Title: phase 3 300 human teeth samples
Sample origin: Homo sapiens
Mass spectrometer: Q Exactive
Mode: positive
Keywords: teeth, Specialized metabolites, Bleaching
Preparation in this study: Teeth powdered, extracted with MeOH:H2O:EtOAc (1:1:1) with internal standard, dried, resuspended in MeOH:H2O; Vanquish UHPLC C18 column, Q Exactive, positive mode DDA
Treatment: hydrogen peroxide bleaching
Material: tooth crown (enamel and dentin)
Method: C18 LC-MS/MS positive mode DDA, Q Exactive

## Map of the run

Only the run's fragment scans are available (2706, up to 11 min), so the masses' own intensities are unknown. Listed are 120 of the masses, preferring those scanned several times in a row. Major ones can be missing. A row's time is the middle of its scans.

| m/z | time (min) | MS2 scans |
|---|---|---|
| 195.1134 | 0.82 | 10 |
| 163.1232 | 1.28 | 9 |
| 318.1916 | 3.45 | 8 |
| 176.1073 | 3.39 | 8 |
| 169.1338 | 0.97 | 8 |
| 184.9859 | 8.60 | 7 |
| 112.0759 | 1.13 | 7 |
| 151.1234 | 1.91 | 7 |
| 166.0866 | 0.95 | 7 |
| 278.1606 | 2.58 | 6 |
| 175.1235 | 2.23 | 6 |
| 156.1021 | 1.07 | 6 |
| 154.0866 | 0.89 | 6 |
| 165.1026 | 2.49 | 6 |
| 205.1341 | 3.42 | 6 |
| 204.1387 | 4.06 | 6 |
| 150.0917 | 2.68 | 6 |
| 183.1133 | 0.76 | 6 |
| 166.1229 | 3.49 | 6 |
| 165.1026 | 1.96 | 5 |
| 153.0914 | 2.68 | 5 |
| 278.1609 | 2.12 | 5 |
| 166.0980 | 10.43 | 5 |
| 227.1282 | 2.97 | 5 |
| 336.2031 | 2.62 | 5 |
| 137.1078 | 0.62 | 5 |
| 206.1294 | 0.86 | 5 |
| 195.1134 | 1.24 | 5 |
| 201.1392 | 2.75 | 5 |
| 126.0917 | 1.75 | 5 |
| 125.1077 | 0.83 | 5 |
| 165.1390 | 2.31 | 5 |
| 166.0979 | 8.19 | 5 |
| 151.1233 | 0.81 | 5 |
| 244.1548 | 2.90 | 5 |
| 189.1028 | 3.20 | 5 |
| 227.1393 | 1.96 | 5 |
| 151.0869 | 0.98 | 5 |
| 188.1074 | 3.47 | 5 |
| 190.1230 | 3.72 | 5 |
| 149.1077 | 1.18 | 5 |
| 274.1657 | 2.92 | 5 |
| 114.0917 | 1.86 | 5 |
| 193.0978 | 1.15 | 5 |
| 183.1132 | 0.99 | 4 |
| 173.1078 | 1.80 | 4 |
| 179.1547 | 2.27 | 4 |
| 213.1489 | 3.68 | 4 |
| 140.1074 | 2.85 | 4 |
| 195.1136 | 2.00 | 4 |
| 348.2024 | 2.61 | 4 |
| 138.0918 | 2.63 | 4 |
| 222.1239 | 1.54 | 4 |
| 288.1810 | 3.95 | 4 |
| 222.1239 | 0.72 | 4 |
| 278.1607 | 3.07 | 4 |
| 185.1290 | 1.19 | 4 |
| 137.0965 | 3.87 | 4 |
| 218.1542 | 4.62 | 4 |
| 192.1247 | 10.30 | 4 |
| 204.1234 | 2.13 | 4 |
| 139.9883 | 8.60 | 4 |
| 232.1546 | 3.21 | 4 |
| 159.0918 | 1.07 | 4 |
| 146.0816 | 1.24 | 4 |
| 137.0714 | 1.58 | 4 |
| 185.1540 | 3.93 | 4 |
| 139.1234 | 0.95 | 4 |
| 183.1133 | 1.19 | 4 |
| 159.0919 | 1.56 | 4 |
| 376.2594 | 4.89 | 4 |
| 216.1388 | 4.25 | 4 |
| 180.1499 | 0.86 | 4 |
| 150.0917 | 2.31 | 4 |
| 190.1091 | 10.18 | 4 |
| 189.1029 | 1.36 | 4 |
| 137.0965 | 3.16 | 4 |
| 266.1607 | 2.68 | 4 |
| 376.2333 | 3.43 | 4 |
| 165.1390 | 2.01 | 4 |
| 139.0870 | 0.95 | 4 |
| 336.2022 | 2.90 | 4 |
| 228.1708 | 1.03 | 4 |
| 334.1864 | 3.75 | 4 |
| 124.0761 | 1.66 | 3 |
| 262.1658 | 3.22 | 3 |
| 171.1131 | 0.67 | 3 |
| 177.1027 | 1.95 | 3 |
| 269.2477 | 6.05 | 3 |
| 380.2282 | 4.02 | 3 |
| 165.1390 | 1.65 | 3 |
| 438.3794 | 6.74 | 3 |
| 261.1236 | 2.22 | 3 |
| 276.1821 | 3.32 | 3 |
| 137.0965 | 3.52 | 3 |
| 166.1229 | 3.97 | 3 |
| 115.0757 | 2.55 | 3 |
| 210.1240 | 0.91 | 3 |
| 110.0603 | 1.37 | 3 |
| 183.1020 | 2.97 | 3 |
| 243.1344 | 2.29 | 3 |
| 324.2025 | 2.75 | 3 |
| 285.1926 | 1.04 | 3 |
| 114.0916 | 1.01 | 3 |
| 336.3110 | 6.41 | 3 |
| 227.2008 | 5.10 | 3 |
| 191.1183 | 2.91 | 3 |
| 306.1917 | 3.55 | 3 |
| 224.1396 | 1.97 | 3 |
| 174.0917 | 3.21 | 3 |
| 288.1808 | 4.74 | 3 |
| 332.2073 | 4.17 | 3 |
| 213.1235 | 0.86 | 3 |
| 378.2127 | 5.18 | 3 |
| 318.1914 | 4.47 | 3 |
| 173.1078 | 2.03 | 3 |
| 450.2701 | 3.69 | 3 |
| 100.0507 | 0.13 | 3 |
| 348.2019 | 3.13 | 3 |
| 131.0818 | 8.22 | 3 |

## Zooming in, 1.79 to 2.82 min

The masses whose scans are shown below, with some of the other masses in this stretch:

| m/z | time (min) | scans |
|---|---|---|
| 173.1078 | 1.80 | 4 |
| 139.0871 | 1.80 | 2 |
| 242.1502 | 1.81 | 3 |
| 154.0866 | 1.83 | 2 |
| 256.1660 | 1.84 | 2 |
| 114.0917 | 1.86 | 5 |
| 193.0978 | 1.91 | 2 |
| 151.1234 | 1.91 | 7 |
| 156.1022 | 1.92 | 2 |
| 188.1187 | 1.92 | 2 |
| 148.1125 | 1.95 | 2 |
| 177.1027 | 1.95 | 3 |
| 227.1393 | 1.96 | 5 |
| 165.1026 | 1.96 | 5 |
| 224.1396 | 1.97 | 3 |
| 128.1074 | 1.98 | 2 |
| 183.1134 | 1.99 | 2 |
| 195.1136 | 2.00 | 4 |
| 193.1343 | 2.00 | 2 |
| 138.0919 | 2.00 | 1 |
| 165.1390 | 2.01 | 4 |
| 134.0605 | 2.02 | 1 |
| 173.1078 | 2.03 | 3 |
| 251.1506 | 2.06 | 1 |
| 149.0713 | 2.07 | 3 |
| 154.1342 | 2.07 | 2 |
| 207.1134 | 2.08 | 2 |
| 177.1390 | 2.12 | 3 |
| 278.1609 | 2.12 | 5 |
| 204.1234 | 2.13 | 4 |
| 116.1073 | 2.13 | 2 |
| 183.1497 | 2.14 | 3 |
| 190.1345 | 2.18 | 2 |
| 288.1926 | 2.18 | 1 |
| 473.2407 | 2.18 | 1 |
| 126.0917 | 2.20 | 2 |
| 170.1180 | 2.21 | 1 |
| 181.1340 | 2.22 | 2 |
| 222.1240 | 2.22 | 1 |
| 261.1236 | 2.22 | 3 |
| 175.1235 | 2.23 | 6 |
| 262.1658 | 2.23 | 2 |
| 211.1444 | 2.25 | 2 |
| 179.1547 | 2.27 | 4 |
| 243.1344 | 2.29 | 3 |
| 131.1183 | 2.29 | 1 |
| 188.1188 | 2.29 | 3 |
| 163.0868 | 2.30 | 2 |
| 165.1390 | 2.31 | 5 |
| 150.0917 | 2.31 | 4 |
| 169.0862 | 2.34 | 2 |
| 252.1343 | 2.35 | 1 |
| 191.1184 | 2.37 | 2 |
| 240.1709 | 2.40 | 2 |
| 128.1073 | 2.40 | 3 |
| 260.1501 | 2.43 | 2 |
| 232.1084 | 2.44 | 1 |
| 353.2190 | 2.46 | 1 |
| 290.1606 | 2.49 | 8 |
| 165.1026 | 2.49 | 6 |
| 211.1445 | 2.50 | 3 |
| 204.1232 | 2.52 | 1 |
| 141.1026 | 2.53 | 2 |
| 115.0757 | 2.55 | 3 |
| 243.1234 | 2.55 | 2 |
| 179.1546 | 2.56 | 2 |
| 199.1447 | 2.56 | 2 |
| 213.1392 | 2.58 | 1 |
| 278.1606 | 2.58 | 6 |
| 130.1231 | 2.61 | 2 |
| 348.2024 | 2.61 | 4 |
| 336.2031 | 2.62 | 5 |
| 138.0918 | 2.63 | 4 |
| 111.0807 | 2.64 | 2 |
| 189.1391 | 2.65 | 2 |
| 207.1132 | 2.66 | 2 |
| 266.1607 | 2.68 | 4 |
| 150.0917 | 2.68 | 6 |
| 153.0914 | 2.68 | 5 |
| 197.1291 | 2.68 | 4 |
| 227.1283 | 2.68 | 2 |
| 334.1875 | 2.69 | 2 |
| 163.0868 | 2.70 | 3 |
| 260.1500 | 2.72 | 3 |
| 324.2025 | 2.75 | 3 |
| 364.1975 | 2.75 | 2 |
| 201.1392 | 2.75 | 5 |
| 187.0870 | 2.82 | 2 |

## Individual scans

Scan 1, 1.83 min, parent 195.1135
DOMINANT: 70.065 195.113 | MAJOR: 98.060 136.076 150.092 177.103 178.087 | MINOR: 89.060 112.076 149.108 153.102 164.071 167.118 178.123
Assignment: Ion C10H15N2O2+, likely [M+H]+ of C10H14N2O2; structure open.
Chance of each structure for C10H14N2O2 [M+H]+:
0.12 O=C1C2CCCN2C(=O)C2CCCN12
0.88 none of these
Assigned peaks:
m/z 70.065 C4H8N+ loss of C6H7NO2
m/z 98.060 C5H8NO+ loss of C5H7NO
m/z 112.076 C6H10NO+ loss of C4H5NO
m/z 136.076 C8H10NO+ loss of C2H5NO
m/z 149.108 C9H13N2+ loss of CH2O2
m/z 150.092 C9H12NO+ loss of CH3NO
m/z 153.102 C8H13N2O+ loss of C2H2O
m/z 164.071 C9H10NO2+ loss of CH5N
m/z 167.118 C9H15N2O+ loss of CO
m/z 177.103 C10H13N2O+ loss of H2O
m/z 178.087 C10H12NO2+ loss of NH3
m/z 195.113 precursor

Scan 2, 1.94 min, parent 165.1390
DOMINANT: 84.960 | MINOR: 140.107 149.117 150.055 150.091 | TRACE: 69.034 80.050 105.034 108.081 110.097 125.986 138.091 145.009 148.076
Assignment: Composition C10H17N2+; not identified further. A better scan would help confirm this. Much of the strong signal is not assigned to this ion.

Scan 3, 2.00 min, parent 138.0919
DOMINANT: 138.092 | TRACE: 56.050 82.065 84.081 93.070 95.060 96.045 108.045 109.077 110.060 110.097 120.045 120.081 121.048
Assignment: Composition C8H12NO+; not identified further.
Assigned peaks:
m/z 56.050 C3H6N+ loss of C5H6O
m/z 82.065 C5H8N+ loss of C3H4O
m/z 84.081 C5H10N+ loss of C3H2O
m/z 93.070 C7H9+ loss of CH3NO
m/z 96.045 C5H6NO+ loss of C3H6
m/z 108.045 C6H6NO+ loss of C2H6
m/z 110.060 C6H8NO+ loss of C2H4
m/z 110.097 C7H12N+ loss of CO
m/z 120.081 C8H10N+ loss of H2O
m/z 138.092 precursor

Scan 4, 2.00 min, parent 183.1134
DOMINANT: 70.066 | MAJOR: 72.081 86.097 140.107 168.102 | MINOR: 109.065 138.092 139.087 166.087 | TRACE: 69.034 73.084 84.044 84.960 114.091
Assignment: Ion C9H15N2O2+, likely [M+H]+ of C9H14N2O2; structure open.
Assigned peaks:
m/z 69.034 C4H5O+ loss of C5H10N2O
m/z 70.066 C4H8N+ loss of C5H7NO2
m/z 72.081 C4H10N+ loss of C5H5NO2
m/z 84.044 C4H6NO+ loss of C5H9NO
m/z 86.097 C5H12N+ loss of C4H3NO2
m/z 109.065 C7H9O+ loss of C2H6N2O
m/z 114.091 C6H12NO+ loss of C3H3NO
m/z 138.092 C8H12NO+ loss of CH3NO
m/z 139.087 C7H11N2O+ loss of C2H4O
m/z 140.107 C8H14NO+ loss of HNCO
m/z 166.087 C9H12NO2+ loss of NH3

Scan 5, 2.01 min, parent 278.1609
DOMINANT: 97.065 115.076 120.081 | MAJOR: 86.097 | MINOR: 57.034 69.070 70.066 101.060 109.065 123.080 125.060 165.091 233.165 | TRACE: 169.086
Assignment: Composition C12H24NO6+; not identified further. A better scan would help confirm this.
Assigned peaks:
m/z 57.034 C3H5O+
m/z 69.070 C5H9+
m/z 97.065 C6H9O+ loss of C6H15NO5
m/z 101.060 C5H9O2+ loss of C7H15NO4
m/z 109.065 C7H9O+
m/z 115.076 C6H11O2+ loss of C6H13NO4
m/z 123.080 C8H11O+
m/z 125.060 C7H9O2+
m/z 165.091 C10H13O2+
m/z 169.086 C9H13O3+

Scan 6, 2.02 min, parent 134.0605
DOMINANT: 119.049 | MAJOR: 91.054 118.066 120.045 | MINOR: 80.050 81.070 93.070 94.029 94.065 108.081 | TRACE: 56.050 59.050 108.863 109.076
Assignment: Composition C8H8NO+; not identified further.

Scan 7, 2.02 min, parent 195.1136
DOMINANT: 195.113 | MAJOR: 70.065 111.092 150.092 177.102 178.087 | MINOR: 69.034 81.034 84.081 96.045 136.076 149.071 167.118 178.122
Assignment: Ion C10H15N2O2+, likely [M+H]+ of C10H14N2O2; structure open.
Chance of each structure for C10H14N2O2 [M+H]+:
0.09 O=C1C2CCCN2C(=O)C2CCCN12
0.08 Laccarin, CC(O)=C1C(O)=NC2C1=NCCC2C
0.83 none of these
Assigned peaks:
m/z 69.034 C4H5O+ loss of C6H10N2O
m/z 70.065 C4H8N+ loss of C6H7NO2
m/z 81.034 C5H5O+ loss of C5H10N2O
m/z 84.081 C5H10N+ loss of C5H5NO2
m/z 96.045 C5H6NO+ loss of C5H9NO
m/z 111.092 C6H11N2+ loss of C4H4O2
m/z 136.076 C8H10NO+ loss of C2H5NO
m/z 149.071 C8H9N2O+ loss of C2H6O
m/z 150.092 C9H12NO+ loss of CH3NO
m/z 167.118 C9H15N2O+ loss of CO
m/z 177.102 C10H13N2O+ loss of H2O
m/z 178.087 C10H12NO2+ loss of NH3
m/z 195.113 precursor

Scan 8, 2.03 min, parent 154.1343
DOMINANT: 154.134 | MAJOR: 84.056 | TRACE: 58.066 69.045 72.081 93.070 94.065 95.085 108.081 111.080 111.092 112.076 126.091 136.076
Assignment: Ion C8H16N3+, likely [M+H]+ of C8H15N3; structure open.
Assigned peaks:
m/z 58.066 C3H8N+ loss of C5H8N2
m/z 69.045 C3H5N2+ loss of C5H11N
m/z 72.081 C4H10N+ loss of C4H6N2
m/z 84.056 C3H6N3+ loss of C5H10
m/z 93.070 C7H9+ loss of CH7N3
m/z 94.065 C6H8N+ loss of C2H8N2
m/z 95.085 C7H11+ loss of CH5N3
m/z 108.081 C7H10N+ loss of CH6N2
m/z 111.092 C6H11N2+ loss of C2H5N
m/z 154.134 precursor

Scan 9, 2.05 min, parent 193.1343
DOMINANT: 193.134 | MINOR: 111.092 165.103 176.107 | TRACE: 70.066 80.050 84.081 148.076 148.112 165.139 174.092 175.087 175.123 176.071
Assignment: Ion C11H17N2O+, likely [M+H]+ of C11H16N2O; structure open.
Assigned peaks:
m/z 70.066 C4H8N+ loss of C7H9NO
m/z 80.050 C5H6N+ loss of C6H11NO
m/z 84.081 C5H10N+ loss of C6H7NO
m/z 111.092 C6H11N2+ loss of C5H6O
m/z 148.076 C9H10NO+ loss of C2H7N
m/z 148.112 C10H14N+ loss of CH3NO
m/z 165.103 C9H13N2O+ loss of C2H4
m/z 165.139 C10H17N2+ loss of CO
m/z 175.123 C11H15N2+ loss of H2O
m/z 176.107 C11H14NO+ loss of NH3
m/z 193.134 precursor

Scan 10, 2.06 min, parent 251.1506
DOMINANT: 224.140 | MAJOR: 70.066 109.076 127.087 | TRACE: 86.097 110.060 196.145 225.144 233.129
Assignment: Ion C12H19N4O2+, likely [M+H]+ of C12H18N4O2; structure open.
Assigned peaks:
m/z 70.066 C4H8N+ loss of C8H11N3O2
m/z 109.076 C6H9N2+ loss of C6H10N2O2
m/z 127.087 C6H11N2O+ loss of C6H8N2O
m/z 196.145 C10H18N3O+ loss of C2HNO
m/z 224.140 C11H18N3O2+ loss of HCN

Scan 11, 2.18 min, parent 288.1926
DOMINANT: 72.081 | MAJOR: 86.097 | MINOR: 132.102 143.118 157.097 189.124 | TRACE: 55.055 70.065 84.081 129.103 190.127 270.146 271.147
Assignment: Ion C13H26N3O4+, likely [M+H]+ of C13H25N3O4; structure open.
Chance of each structure for C13H25N3O4 [M+H]+:
0.36 Val-Gly-Ile, CCC(C)C(NC(=O)CNC(=O)C(N)C(C)C)C(=O)O
0.09 Val-Gly-Leu, CC(C)CC(NC(=O)CNC(=O)C(N)C(C)C)C(=O)O
0.55 none of these
Assigned peaks:
m/z 55.055 C4H7+
m/z 72.081 C4H10N+
m/z 86.097 C5H12N+
m/z 129.103 C6H13N2O+ loss of C7H13NO3
m/z 132.102 C6H14NO2+ loss of C7H12N2O2
m/z 143.118 C7H15N2O+ loss of C6H11NO3
m/z 157.097 C7H13N2O2+ loss of C6H13NO2
m/z 189.124 C8H17N2O3+ loss of C5H9NO

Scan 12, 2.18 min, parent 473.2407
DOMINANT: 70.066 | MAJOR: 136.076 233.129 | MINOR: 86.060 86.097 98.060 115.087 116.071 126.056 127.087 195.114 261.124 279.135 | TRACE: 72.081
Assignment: Ion C24H33N4O6+, likely [M+H]+ of C24H32N4O6; structure open. Likely class: Polypeptides.
Chance of each structure for C24H32N4O6 [M+H]+:
0.23 O=C(O)C1CCCN1C(=O)C(Cc1ccc(O)cc1)NC(=O)C1CCCN1C(=O)C1CCCN1 (in silico)
0.77 none of these
Assigned peaks:
m/z 70.066 C4H8N+
m/z 72.081 C4H10N+
m/z 86.060 C4H8NO+
m/z 86.097 C5H12N+
m/z 98.060 C5H8NO+
m/z 115.087 C5H11N2O+
m/z 116.071 C5H10NO2+
m/z 126.056 C6H8NO2+
m/z 127.087 C6H11N2O+
m/z 136.076 C8H10NO+
m/z 195.114 C10H15N2O2+
m/z 233.129 C13H17N2O2+
m/z 261.124 C14H17N2O3+
m/z 279.135 C14H19N2O4+ loss of C10H14N2O2

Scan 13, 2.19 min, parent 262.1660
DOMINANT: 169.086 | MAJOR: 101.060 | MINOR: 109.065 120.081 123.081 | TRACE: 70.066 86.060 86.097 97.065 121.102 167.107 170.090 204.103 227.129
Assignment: Composition C12H24NO5+; not identified further.
Assigned peaks:
m/z 97.065 C6H9O+ loss of C6H15NO4
m/z 101.060 C5H9O2+ loss of C7H15NO3
m/z 109.065 C7H9O+
m/z 121.102 C9H13+
m/z 123.081 C8H11O+
m/z 167.107 C10H15O2+
m/z 169.086 C9H13O3+
m/z 227.129 C12H19O4+ loss of H2O + NH3

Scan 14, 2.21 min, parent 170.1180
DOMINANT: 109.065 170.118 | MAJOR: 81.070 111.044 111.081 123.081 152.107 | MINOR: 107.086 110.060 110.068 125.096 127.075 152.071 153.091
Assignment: Composition C9H16NO2+; not identified further.
Assigned peaks:
m/z 81.070 C6H9+ loss of C3H7NO2
m/z 107.086 C8H11+ loss of CH5NO2
m/z 109.065 C7H9O+ loss of C2H7NO
m/z 110.060 C6H8NO+ loss of C3H8O
m/z 111.044 C6H7O2+ loss of C3H9N
m/z 111.081 C7H11O+ loss of C2H5NO
m/z 123.081 C8H11O+ loss of CH5NO
m/z 125.096 C8H13O+ loss of CH3NO
m/z 127.075 C7H11O2+ loss of C2H5N
m/z 152.107 C9H14NO+ loss of H2O
m/z 153.091 C9H13O2+ loss of NH3
m/z 170.118 precursor

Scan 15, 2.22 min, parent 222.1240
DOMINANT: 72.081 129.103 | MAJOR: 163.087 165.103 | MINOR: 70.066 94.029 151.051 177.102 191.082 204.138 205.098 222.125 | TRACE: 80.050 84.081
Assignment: Composition C11H16N3O2+; not identified further.
Assigned peaks:
m/z 70.066 C4H8N+ loss of C7H8N2O2
m/z 72.081 C4H10N+ loss of C7H6N2O2
m/z 80.050 C5H6N+ loss of C6H10N2O2
m/z 84.081 C5H10N+ loss of C6H6N2O2
m/z 94.029 C5H4NO+ loss of C6H12N2O
m/z 129.103 C6H13N2O+ loss of C5H3NO
m/z 151.051 C7H7N2O2+ loss of C4H9N
m/z 163.087 C9H11N2O+ loss of C2H5NO
m/z 165.103 C9H13N2O+ loss of C2H3NO
m/z 177.102 C10H13N2O+ loss of CH3NO
m/z 191.082 C10H11N2O2+ loss of CH5N
m/z 205.098 C11H13N2O2+ loss of NH3
m/z 222.125 precursor

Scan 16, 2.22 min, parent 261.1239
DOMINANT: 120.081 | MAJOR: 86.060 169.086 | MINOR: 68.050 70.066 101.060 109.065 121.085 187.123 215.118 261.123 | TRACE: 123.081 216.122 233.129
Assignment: Composition C14H17N2O3+; not identified further.
Assigned peaks:
m/z 68.050 C4H6N+ loss of C10H11NO3
m/z 70.066 C4H8N+ loss of C10H9NO3
m/z 86.060 C4H8NO+ loss of C10H9NO2
m/z 101.060 C5H9O2+ loss of C9H8N2O
m/z 109.065 C7H9O+ loss of C7H8N2O2
m/z 120.081 C8H10N+ loss of C6H7NO3
m/z 123.081 C8H11O+ loss of C6H6N2O2
m/z 169.086 C9H13O3+ loss of C5H4N2
m/z 187.123 C12H15N2+ loss of C2H2O3
m/z 215.118 C13H15N2O+ loss of CH2O2
m/z 233.129 C13H17N2O2+ loss of CO
m/z 261.123 precursor

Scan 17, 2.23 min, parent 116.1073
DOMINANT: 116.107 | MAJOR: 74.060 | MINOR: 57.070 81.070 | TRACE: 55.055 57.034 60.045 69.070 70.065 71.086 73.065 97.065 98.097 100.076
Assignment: Composition C6H14NO+; not identified further.
Assigned peaks:
m/z 55.055 C4H7+ loss of C2H7NO
m/z 57.034 C3H5O+ loss of C3H9N
m/z 57.070 C4H9+ loss of C2H5NO
m/z 60.045 C2H6NO+ loss of C4H8
m/z 69.070 C5H9+ loss of CH5NO
m/z 70.065 C4H8N+ loss of C2H6O
m/z 71.086 C5H11+ loss of CH3NO
m/z 73.065 C4H9O+ loss of C2H5N
m/z 74.060 C3H8NO+ loss of C3H6
m/z 81.070 C6H9+ loss of H2O + NH3
m/z 98.097 C6H12N+ loss of H2O
m/z 100.076 C5H10NO+ loss of CH4
m/z 116.107 precursor

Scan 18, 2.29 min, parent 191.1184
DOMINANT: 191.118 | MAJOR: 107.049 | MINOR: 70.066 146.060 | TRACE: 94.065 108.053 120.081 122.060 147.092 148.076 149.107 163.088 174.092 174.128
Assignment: Composition C11H15N2O+; not identified further.
Assigned peaks:
m/z 70.066 C4H8N+ loss of C7H7NO
m/z 94.065 C6H8N+ loss of C5H7NO
m/z 107.049 C7H7O+ loss of C4H8N2
m/z 120.081 C8H10N+ loss of C3H5NO
m/z 122.060 C7H8NO+ loss of C4H7N
m/z 146.060 C9H8NO+ loss of C2H7N
m/z 147.092 C9H11N2+ loss of C2H4O
m/z 148.076 C9H10NO+ loss of C2H5N
m/z 149.107 C9H13N2+ loss of C2H2O
m/z 163.088 C9H11N2O+ loss of C2H4
m/z 174.092 C11H12NO+ loss of NH3
m/z 191.118 precursor

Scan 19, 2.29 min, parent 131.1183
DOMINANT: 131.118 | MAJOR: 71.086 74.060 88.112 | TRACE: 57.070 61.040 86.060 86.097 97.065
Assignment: Ion C6H15N2O+, likely [M+H]+ of C6H14N2O; structure open.
Chance of each structure for C6H14N2O [M+H]+:
0.21 pentylurea, CCCCCNC(N)=O
0.04 3-methylbutylurea, CC(C)CCNC(N)=O
0.75 none of these
Assigned peaks:
m/z 57.070 C4H9+ loss of C2H6N2O
m/z 71.086 C5H11+ loss of CH4N2O
m/z 74.060 C3H8NO+ loss of C3H7N
m/z 86.060 C4H8NO+ loss of C2H7N
m/z 86.097 C5H12N+ loss of CH3NO
m/z 88.112 C5H14N+ loss of HNCO
m/z 131.118 precursor

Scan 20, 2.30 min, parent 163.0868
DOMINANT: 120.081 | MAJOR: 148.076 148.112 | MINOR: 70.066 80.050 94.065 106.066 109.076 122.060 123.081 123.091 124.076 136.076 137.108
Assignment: Composition C9H11N2O+; not identified further.
Assigned peaks:
m/z 70.066 C4H8N+ loss of C5H3NO
m/z 80.050 C5H6N+ loss of C4H5NO
m/z 94.065 C6H8N+ loss of C3H3NO
m/z 106.066 C7H8N+ loss of C2H3NO
m/z 109.076 C6H9N2+ loss of C3H2O
m/z 120.081 C8H10N+ loss of HNCO
m/z 122.060 C7H8NO+ loss of C2H3N
m/z 123.081 C8H11O+ loss of CN2
m/z 124.076 C7H10NO+ loss of C2HN
m/z 136.076 C8H10NO+ loss of HCN

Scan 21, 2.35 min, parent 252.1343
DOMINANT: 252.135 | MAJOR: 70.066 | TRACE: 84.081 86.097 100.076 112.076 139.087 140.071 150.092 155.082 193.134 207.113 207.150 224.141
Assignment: Ion C12H18N3O3+, likely [M+H]+ of C12H17N3O3; structure open.
Assigned peaks:
m/z 70.066 C4H8N+ loss of C8H10N2O3
m/z 84.081 C5H10N+ loss of C7H8N2O3
m/z 86.097 C5H12N+ loss of C7H6N2O3
m/z 100.076 C5H10NO+ loss of C7H8N2O2
m/z 112.076 C6H10NO+ loss of C6H8N2O2
m/z 139.087 C7H11N2O+ loss of C5H7NO2
m/z 140.071 C7H10NO2+ loss of C5H8N2O
m/z 150.092 C9H12NO+ loss of C3H6N2O2
m/z 155.082 C7H11N2O2+ loss of C5H7NO
m/z 193.134 C11H17N2O+ loss of CHNO2
m/z 207.113 C11H15N2O2+ loss of CH3NO
m/z 252.135 precursor

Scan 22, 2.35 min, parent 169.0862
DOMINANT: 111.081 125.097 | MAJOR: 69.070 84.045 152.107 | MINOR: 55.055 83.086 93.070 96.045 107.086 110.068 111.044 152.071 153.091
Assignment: Composition C9H13O3+; not identified further.
Assigned peaks:
m/z 55.055 C4H7+ loss of C5H6O3
m/z 69.070 C5H9+ loss of C4H4O3
m/z 83.086 C6H11+ loss of C3H2O3
m/z 93.070 C7H9+ loss of C2H4O3
m/z 107.086 C8H11+ loss of CH2O3
m/z 111.044 C6H7O2+ loss of C3H6O
m/z 111.081 C7H11O+ loss of C2H2O2
m/z 125.097 C8H13O+ loss of CO2

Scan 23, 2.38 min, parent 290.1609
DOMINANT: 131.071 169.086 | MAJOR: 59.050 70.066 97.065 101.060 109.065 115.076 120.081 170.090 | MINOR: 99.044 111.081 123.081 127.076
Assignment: Composition C13H24NO6+; not identified further.
Assigned peaks:
m/z 59.050 C3H7O+
m/z 97.065 C6H9O+ loss of C7H15NO5
m/z 99.044 C5H7O2+ loss of C8H17NO4
m/z 101.060 C5H9O2+ loss of C8H15NO4
m/z 109.065 C7H9O+ loss of C6H15NO5
m/z 111.081 C7H11O+ loss of C6H13NO5
m/z 115.076 C6H11O2+ loss of C7H13NO4
m/z 123.081 C8H11O+ loss of C5H13NO5
m/z 127.076 C7H11O2+ loss of C6H13NO4
m/z 131.071 C6H11O3+ loss of C7H13NO3
m/z 169.086 C9H13O3+ loss of C4H11NO3

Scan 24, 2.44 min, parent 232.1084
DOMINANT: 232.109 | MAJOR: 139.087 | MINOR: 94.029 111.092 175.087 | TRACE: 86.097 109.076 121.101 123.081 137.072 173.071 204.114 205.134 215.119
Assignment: Ion C12H14N3O2+, likely [M+H]+ of C12H13N3O2; structure open.
Assigned peaks:
m/z 94.029 C5H4NO+ loss of C7H10N2O
m/z 109.076 C6H9N2+ loss of C6H5NO2
m/z 111.092 C6H11N2+ loss of C6H3NO2
m/z 121.101 C9H13+ loss of C3HN3O2
m/z 123.081 C8H11O+ loss of C4H3N3O
m/z 137.072 C7H9N2O+ loss of C5H5NO
m/z 139.087 C7H11N2O+ loss of C5H3NO
m/z 173.071 C10H9N2O+ loss of C2H5NO
m/z 175.087 C10H11N2O+ loss of C2H3NO
m/z 204.114 C11H14N3O+ loss of CO
m/z 232.109 precursor

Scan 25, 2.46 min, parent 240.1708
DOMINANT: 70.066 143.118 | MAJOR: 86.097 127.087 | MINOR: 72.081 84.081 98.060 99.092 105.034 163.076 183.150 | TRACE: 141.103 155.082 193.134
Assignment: Composition C12H22N3O2+; not identified further.
Assigned peaks:
m/z 70.066 C4H8N+ loss of C8H14N2O2
m/z 72.081 C4H10N+ loss of C8H12N2O2
m/z 84.081 C5H10N+ loss of C7H12N2O2
m/z 86.097 C5H12N+ loss of C7H10N2O2
m/z 98.060 C5H8NO+ loss of C7H14N2O
m/z 99.092 C5H11N2+ loss of C7H11NO2
m/z 105.034 C7H5O+
m/z 127.087 C6H11N2O+ loss of C6H11NO
m/z 141.103 C7H13N2O+ loss of C5H9NO
m/z 143.118 C7H15N2O+ loss of C5H7NO
m/z 155.082 C7H11N2O2+ loss of C5H11N
m/z 183.150 C10H19N2O+ loss of C2H3NO
m/z 193.134 C11H17N2O+ loss of CH5NO

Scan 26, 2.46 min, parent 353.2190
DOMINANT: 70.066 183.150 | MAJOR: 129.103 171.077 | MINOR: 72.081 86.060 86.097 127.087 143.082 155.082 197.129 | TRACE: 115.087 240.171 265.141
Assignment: Ion C17H29N4O4+, likely [M+H]+ of C17H28N4O4; structure open.
Assigned peaks:
m/z 70.066 C4H8N+
m/z 72.081 C4H10N+
m/z 86.060 C4H8NO+
m/z 86.097 C5H12N+
m/z 115.087 C5H11N2O+
m/z 127.087 C6H11N2O+
m/z 129.103 C6H13N2O+
m/z 143.082 C6H11N2O2+
m/z 155.082 C7H11N2O2+ loss of C10H18N2O2
m/z 171.077 C7H11N2O3+ loss of C10H18N2O
m/z 183.150 C10H19N2O+ loss of C7H10N2O3
m/z 197.129 C10H17N2O2+ loss of C7H12N2O2
m/z 240.171 C12H22N3O2+ loss of C5H7NO2

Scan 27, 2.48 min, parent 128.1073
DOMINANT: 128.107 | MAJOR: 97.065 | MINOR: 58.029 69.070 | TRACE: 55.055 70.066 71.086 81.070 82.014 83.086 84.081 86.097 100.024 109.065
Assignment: Composition C7H14NO+; not identified further.
Assigned peaks:
m/z 55.055 C4H7+ loss of C3H7NO
m/z 58.029 C2H4NO+ loss of C5H10
m/z 69.070 C5H9+ loss of C2H5NO
m/z 70.066 C4H8N+ loss of C3H6O
m/z 71.086 C5H11+ loss of C2H3NO
m/z 81.070 C6H9+ loss of CH5NO
m/z 83.086 C6H11+ loss of CH3NO
m/z 84.081 C5H10N+ loss of C2H4O
m/z 86.097 C5H12N+ loss of C2H2O
m/z 97.065 C6H9O+ loss of CH5N
m/z 128.107 precursor

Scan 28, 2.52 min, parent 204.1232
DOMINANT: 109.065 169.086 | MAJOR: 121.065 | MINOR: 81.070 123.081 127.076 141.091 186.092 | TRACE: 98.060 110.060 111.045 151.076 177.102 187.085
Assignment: Ion C9H18NO4+, likely [M+NH4]+ of C9H14O4; structure open.
Chance of each structure for C9H14O4 [M+NH4]+:
0.06 3-(2,2-dimethyl-5-oxooxolan-3-yl)propanoic acid, CC1(C)OC(=O)CC1CCC(=O)O
0.04 3-hydroxy-5,5-dimethyl-3-(2-oxopropyl)oxolan-2-one, CC(=O)CC1(O)CC(C)(C)OC1=O
0.90 none of these
Assigned peaks:
m/z 81.070 C6H9+ loss of C3H9NO4
m/z 109.065 C7H9O+
m/z 111.045 C6H7O2+
m/z 121.065 C8H9O+
m/z 123.081 C8H11O+
m/z 127.076 C7H11O2+ loss of C2H7NO2
m/z 141.091 C8H13O2+ loss of CH5NO2
m/z 151.076 C9H11O2+ loss of 2 H2O + NH3
m/z 169.086 C9H13O3+ loss of H2O + NH3

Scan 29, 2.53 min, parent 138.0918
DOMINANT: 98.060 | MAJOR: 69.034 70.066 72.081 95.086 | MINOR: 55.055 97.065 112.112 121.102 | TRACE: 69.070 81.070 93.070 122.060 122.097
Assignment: Composition C8H12NO+; not identified further.
Assigned peaks:
m/z 55.055 C4H7+ loss of C4H5NO
m/z 69.034 C4H5O+ loss of C4H7N
m/z 69.070 C5H9+ loss of C3H3NO
m/z 70.066 C4H8N+ loss of C4H4O
m/z 72.081 C4H10N+ loss of C4H2O
m/z 81.070 C6H9+ loss of C2H3NO
m/z 93.070 C7H9+ loss of CH3NO
m/z 95.086 C7H11+ loss of HNCO
m/z 97.065 C6H9O+ loss of C2H3N
m/z 98.060 C5H8NO+ loss of C3H4
m/z 122.060 C7H8NO+ loss of CH4

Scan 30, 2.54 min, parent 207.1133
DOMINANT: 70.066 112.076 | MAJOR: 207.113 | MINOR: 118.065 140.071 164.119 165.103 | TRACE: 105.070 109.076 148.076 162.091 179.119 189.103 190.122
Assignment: Ion C11H15N2O2+, likely [M+H]+ of C11H14N2O2; structure open.
Assigned peaks:
m/z 70.066 C4H8N+ loss of C7H7NO2
m/z 105.070 C8H9+ loss of C3H6N2O2
m/z 109.076 C6H9N2+ loss of C5H6O2
m/z 112.076 C6H10NO+ loss of C5H5NO
m/z 118.065 C8H8N+ loss of C3H7NO2
m/z 140.071 C7H10NO2+ loss of C4H5N
m/z 148.076 C9H10NO+ loss of C2H5NO
m/z 162.091 C10H12NO+ loss of CH3NO
m/z 165.103 C9H13N2O+ loss of C2H2O
m/z 179.119 C10H15N2O+ loss of CO
m/z 189.103 C11H13N2O+ loss of H2O
m/z 207.113 precursor

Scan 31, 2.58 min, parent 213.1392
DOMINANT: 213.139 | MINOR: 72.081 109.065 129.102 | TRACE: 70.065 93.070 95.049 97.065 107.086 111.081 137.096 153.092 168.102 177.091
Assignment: Low-mass fragments fit 107.086 C8H11+, 93.070 C7H9+.

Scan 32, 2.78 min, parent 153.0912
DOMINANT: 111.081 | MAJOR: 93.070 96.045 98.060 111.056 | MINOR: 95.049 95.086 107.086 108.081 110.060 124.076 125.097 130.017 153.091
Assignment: Composition C9H13O2+; not identified further.
Assigned peaks:
m/z 93.070 C7H9+ loss of C2H4O2
m/z 95.049 C6H7O+ loss of C3H6O
m/z 95.086 C7H11+ loss of C2H2O2
m/z 107.086 C8H11+ loss of CH2O2
m/z 111.081 C7H11O+ loss of C2H2O
m/z 125.097 C8H13O+ loss of CO
m/z 153.091 precursor

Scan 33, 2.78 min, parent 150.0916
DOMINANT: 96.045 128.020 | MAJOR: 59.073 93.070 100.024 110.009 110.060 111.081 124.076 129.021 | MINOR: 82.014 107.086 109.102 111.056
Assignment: Composition C9H12NO+; not identified further.
Assigned peaks:
m/z 93.070 C7H9+ loss of C2H3NO
m/z 96.045 C5H6NO+ loss of C4H6
m/z 107.086 C8H11+ loss of HNCO
m/z 110.060 C6H8NO+ loss of C3H4
m/z 111.081 C7H11O+ loss of C2HN
m/z 124.076 C7H10NO+ loss of C2H2

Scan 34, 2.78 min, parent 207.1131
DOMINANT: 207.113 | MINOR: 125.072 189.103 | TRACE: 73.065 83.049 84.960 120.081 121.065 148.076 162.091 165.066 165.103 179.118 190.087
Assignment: Ion C11H15N2O2+, likely [M+H]+ of C11H14N2O2; structure open.
Assigned peaks:
m/z 73.065 C4H9O+ loss of C7H6N2O
m/z 83.049 C5H7O+ loss of C6H8N2O
m/z 120.081 C8H10N+ loss of C3H5NO2
m/z 121.065 C8H9O+ loss of C3H6N2O
m/z 125.072 C6H9N2O+ loss of C5H6O
m/z 148.076 C9H10NO+ loss of C2H5NO
m/z 162.091 C10H12NO+ loss of CH3NO
m/z 165.066 C8H9N2O2+ loss of C3H6
m/z 165.103 C9H13N2O+ loss of C2H2O
m/z 179.118 C10H15N2O+ loss of CO
m/z 189.103 C11H13N2O+ loss of H2O
m/z 190.087 C11H12NO2+ loss of NH3
m/z 207.113 precursor

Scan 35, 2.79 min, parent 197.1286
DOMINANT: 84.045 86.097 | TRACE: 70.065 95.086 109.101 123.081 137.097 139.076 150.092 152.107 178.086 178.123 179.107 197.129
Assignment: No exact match. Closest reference: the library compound, C=CC=CC(=O)NCCCCCN ([M+H]+ 183.1492), shifted by +13.9793 (+O -H2). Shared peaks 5, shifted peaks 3. Formula C10H16N2O2, [M+H]+. Treat the relationship as a lead only.
Assigned peaks:
m/z 84.045 C4H6NO+ loss of C6H11NO
m/z 86.097 C5H12N+ loss of C5H5NO2
m/z 152.107 C9H14NO+ loss of CH3NO
m/z 197.129 precursor

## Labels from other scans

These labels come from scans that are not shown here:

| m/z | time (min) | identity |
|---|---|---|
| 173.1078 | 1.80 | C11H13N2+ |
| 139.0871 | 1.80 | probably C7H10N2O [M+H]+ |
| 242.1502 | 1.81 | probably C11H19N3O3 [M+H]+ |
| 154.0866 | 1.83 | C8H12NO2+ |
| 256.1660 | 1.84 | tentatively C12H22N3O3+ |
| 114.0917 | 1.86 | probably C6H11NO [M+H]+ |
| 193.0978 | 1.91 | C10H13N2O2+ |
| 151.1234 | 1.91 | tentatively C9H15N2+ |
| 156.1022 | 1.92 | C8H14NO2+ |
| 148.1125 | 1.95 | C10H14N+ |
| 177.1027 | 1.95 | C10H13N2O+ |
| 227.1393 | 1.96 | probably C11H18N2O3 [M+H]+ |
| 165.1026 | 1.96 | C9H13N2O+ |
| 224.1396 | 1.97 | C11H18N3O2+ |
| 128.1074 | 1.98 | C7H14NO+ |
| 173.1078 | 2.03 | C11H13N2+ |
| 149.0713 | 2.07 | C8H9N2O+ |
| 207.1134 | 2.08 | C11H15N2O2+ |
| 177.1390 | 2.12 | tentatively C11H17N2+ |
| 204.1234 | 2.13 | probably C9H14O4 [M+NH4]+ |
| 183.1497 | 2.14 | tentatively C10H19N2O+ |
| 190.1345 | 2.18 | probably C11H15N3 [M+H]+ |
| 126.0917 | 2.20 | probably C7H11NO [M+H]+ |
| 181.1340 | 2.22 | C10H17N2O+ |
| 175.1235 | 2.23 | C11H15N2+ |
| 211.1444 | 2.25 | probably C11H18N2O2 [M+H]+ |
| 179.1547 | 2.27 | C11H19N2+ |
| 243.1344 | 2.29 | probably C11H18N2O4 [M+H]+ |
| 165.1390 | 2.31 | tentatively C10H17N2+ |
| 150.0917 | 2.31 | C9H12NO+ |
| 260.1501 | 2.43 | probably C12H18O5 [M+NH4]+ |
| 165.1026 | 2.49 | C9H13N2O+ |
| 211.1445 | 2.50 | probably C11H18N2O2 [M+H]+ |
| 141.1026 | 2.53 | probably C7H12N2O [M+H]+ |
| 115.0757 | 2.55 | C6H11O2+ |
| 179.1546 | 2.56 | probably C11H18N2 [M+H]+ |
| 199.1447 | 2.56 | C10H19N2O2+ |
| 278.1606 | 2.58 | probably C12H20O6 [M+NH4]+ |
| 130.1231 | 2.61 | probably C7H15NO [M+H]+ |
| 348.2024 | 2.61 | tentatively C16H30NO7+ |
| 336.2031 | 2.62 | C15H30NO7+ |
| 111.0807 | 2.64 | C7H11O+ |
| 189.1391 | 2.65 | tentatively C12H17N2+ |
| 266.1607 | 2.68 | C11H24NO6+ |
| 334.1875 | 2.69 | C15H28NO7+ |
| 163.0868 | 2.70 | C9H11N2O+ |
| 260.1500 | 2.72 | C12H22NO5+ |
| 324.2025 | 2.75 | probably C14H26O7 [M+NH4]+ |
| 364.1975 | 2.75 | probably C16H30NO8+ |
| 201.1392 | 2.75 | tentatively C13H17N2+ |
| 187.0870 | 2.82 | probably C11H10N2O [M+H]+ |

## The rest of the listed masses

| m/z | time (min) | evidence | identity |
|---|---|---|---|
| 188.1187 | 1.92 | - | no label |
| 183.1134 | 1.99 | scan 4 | probably C9H14N2O2 [M+H]+ |
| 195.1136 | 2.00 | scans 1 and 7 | probably C10H14N2O2 [M+H]+ |
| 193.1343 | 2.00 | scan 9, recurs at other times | probably C11H16N2O [M+H]+ (perhaps background, or a peak's tail) |
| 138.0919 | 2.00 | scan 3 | C8H12NO+ |
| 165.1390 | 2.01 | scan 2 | probably C10H17N2+ (the spectrum may be mixed) |
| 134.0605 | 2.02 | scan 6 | probably C8H8NO+ |
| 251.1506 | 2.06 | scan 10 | probably C12H18N4O2 [M+H]+ |
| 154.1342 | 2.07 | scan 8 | probably C8H15N3 [M+H]+ |
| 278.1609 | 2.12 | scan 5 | probably C12H24NO6+ |
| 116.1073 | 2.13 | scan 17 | C6H14NO+ |
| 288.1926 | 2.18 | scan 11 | probably C13H25N3O4 [M+H]+ |
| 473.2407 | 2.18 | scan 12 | probably C24H32N4O6 [M+H]+ |
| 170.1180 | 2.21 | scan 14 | C9H16NO2+ |
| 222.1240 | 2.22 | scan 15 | C11H16N3O2+ |
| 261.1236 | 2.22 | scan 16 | C14H17N2O3+ |
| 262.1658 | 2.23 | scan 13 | C12H24NO5+ |
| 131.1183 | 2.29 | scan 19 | probably C6H14N2O [M+H]+ |
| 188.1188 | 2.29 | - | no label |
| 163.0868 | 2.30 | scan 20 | C9H11N2O+ |
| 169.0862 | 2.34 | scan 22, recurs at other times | C9H13O3+ (perhaps background, or a peak's tail) |
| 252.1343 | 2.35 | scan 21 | probably C12H17N3O3 [M+H]+ |
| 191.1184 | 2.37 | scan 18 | C11H15N2O+ |
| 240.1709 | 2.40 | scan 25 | C12H22N3O2+ |
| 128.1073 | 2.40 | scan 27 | C7H14NO+ |
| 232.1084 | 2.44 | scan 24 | probably C12H13N3O2 [M+H]+ |
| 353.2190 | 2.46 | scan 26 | probably C17H28N4O4 [M+H]+ |
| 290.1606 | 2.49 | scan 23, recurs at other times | C13H24NO6+ (perhaps background, or a peak's tail) |
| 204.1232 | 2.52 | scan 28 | probably C9H14O4 [M+NH4]+ |
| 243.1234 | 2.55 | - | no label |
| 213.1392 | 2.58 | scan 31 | no label |
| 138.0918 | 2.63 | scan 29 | C8H12NO+ |
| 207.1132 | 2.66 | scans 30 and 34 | probably C11H14N2O2 [M+H]+ |
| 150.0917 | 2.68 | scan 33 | C9H12NO+ |
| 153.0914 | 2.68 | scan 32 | C9H13O2+ |
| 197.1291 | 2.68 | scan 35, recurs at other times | probably C10H16N2O2 [M+H]+ (perhaps background, or a peak's tail) |
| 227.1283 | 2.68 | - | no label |